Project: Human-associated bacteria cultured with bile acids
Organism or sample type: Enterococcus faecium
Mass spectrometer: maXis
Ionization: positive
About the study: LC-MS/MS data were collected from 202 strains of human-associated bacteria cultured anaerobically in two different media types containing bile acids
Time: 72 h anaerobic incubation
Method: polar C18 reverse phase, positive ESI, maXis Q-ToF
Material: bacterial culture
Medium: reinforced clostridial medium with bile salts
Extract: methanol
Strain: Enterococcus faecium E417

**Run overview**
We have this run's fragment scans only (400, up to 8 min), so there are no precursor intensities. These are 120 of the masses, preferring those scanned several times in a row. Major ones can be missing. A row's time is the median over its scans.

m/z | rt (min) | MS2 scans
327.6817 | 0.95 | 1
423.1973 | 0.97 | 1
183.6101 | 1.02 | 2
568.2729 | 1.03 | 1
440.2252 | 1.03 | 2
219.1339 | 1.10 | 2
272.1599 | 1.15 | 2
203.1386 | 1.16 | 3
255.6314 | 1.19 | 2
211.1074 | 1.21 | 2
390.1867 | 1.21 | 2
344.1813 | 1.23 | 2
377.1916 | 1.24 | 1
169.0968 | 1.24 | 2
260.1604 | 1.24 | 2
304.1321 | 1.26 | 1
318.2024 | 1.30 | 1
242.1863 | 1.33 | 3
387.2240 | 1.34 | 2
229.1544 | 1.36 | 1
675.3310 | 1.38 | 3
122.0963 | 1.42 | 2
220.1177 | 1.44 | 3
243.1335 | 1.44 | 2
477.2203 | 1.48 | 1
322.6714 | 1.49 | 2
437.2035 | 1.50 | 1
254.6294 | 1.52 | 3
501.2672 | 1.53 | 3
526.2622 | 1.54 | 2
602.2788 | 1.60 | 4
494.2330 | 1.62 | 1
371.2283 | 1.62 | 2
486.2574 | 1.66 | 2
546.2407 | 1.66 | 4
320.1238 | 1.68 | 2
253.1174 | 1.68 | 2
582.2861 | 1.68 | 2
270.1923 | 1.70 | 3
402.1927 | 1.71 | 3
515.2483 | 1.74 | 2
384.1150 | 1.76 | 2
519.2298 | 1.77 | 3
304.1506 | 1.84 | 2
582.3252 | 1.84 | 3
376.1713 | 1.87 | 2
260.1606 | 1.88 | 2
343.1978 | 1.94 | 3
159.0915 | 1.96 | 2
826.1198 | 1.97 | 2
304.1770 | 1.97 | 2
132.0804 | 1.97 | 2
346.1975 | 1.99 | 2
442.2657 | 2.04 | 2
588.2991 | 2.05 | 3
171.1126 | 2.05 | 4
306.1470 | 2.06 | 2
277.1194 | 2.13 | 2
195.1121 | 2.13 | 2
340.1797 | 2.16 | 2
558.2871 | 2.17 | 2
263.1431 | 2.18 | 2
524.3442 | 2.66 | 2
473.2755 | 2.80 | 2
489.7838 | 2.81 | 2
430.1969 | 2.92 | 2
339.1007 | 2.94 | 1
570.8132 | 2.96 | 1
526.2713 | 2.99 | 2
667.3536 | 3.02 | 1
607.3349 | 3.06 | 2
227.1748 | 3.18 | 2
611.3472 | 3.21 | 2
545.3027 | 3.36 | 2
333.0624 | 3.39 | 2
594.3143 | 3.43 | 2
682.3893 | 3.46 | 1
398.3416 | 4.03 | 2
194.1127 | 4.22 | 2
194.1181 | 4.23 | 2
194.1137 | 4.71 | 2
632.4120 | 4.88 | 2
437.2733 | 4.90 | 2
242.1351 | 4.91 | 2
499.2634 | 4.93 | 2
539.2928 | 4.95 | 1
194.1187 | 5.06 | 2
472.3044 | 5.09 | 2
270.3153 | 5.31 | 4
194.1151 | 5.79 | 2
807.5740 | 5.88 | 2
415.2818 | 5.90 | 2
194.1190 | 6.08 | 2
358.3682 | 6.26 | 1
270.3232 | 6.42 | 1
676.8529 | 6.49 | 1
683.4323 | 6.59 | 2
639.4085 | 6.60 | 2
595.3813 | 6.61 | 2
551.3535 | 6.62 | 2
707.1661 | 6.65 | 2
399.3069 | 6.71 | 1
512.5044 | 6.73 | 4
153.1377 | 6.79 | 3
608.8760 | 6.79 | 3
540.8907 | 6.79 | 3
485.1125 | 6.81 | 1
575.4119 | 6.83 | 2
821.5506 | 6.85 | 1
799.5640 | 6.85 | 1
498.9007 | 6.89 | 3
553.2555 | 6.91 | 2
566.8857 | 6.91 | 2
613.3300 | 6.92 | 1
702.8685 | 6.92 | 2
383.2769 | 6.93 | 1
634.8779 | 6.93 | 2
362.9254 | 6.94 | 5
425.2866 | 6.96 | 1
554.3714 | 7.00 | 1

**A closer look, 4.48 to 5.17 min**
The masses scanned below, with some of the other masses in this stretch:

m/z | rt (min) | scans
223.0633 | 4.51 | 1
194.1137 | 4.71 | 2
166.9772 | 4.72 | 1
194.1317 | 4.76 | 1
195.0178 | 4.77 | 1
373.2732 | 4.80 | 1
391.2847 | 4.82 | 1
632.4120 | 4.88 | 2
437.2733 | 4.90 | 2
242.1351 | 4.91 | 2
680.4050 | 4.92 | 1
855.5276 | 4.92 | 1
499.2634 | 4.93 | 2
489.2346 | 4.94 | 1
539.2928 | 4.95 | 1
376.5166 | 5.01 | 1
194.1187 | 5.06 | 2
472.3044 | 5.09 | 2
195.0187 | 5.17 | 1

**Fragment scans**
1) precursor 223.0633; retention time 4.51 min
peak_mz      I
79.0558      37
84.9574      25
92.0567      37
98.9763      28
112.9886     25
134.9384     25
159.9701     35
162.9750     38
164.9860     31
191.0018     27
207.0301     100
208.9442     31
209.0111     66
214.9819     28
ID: Ion formula probably C9H19S3+. This scan alone may not settle the call. Much of the strong signal is not assigned to this ion.

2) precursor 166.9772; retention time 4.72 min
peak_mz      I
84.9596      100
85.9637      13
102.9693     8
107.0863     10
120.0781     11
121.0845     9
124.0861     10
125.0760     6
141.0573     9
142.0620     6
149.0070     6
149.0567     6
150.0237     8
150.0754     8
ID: No formula scored well. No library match.

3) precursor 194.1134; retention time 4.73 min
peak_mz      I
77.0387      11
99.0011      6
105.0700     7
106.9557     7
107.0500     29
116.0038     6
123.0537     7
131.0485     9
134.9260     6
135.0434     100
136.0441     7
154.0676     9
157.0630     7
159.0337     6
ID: No formula scored well. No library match.

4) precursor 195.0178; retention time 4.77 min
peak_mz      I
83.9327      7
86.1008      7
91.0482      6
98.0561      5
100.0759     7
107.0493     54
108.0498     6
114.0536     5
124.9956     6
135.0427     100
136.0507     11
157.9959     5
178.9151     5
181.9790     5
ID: No formula scored well. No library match.

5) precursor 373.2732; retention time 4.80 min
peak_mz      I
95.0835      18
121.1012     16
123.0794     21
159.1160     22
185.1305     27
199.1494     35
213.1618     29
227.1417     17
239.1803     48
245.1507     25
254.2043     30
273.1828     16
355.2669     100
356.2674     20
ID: The ion is C24H37O3+.

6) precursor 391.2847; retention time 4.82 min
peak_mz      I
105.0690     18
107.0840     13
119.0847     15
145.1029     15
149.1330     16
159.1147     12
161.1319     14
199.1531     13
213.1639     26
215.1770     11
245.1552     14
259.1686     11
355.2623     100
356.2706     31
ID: The ion is C24H39O4+. Class: Steroids and steroid derivatives. This scan alone may not settle the call.
Possible structures (probability):
0.06 7alpha-hydroxy-3-oxo-5beta-cholan-24-oate, CC(CCC(=O)O)C1CCC2C3C(O)CC4CC(=O)CCC4(C)C3CCC12C as [M+H]+
0.05 cholic acid, CC(CCC(=O)O)C1CCC2C3C(O)CC4CC(O)CCC4(C)C3CC(O)C12C as [M+H-H2O]+
0.05 12alpha-hydroxy-3-oxo-5beta-cholan-24-oate, CC(CCC(=O)O)C1CCC2C3CCC4CC(=O)CCC4(C)C3CC(O)C12C as [M+H]+
0.84 not listed
Peaks:
356.2706 = C24H36O2+•
355.2623 = C24H35O2+ loss of 2 H2O
259.1686 = C17H23O2+
213.1639 = C16H21+
161.1319 = C12H17+
149.1330 = C11H17+
119.0847 = C9H11+
105.0690 = C8H9+

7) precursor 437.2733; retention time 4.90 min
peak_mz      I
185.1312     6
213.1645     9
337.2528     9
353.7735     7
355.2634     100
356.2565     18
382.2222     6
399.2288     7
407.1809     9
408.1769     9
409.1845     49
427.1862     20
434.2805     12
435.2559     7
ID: Ion formula probably C25H41O4S+. This scan alone may not settle the call.
Peaks:
355.2634 = C24H35O2+
337.2528 = C24H33O+
213.1645 = C16H21+

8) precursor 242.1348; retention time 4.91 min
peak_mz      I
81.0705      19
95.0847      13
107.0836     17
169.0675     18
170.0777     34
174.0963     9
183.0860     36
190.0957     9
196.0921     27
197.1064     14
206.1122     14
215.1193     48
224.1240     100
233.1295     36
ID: Mass differences fit H2O to 224.1240, C2H6O to 196.0921. No formula scored well. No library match.

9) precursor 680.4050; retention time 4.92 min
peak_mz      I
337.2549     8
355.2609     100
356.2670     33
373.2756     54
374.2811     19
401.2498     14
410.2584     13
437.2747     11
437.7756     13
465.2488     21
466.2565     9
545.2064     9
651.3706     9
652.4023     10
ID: Ion formula probably C36H58NO11+. This scan alone may not settle the call.

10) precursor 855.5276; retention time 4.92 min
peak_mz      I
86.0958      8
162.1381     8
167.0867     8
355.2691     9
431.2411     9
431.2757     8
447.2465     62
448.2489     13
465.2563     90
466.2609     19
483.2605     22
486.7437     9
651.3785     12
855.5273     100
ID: By mass alone: 86.0958 C5H12N+. No formula scored well. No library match.

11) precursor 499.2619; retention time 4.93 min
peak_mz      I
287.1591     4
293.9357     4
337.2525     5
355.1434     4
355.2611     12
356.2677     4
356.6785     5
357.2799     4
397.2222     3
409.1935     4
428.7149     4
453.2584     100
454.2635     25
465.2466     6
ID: Candidate ion formulas, none certain: C28H39N2O4S+ 0.54. Top candidate: [M+H]+ of C28H38N2O4S. If C28H39N2O4S+: peaks explained: 453.2584 C27H37N2O2S+, 409.1935 C24H29N2O2S+, 287.1591 C17H23N2S+. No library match.

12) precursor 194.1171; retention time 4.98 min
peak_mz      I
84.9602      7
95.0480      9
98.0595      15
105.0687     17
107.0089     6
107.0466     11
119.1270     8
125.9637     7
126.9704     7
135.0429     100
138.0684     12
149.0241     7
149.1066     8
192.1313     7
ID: Ion C11H16NO2+, likely [M+H]+ of C11H15NO2; structure open.

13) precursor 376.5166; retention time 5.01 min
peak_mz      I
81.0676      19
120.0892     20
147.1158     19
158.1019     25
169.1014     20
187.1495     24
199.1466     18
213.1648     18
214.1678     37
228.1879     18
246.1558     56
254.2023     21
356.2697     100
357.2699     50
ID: By mass alone: 169.1014 C13H13+. No formula scored well. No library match.

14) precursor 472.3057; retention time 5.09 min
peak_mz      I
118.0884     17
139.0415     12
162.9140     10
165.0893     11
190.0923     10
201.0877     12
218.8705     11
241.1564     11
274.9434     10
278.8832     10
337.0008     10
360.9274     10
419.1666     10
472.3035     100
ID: Ion formula probably C26H43NNaO5+. This scan alone may not settle the call.

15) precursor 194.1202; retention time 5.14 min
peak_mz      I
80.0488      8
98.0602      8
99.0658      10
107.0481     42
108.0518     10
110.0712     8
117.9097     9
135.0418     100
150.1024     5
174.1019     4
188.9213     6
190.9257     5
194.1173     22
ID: No formula scored well. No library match.

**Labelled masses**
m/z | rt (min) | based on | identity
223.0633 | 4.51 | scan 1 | tentatively C9H19S3+ (the spectrum may be mixed)
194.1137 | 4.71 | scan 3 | not assigned
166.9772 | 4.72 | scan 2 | not assigned
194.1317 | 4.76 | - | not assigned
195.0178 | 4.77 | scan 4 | not assigned
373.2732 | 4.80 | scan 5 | probably C24H37O3+
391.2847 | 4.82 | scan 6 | probably C24H39O4+
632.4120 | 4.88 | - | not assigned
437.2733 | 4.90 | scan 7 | tentatively C25H41O4S+
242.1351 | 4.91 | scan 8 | not assigned
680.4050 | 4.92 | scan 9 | tentatively C36H58NO11+
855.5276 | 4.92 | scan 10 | not assigned
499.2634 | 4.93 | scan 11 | not assigned
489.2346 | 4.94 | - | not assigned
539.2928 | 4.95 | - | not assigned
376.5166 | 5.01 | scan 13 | not assigned
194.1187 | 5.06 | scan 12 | probably C11H15NO2 [M+H]+
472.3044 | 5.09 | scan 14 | tentatively C26H43NNaO5+
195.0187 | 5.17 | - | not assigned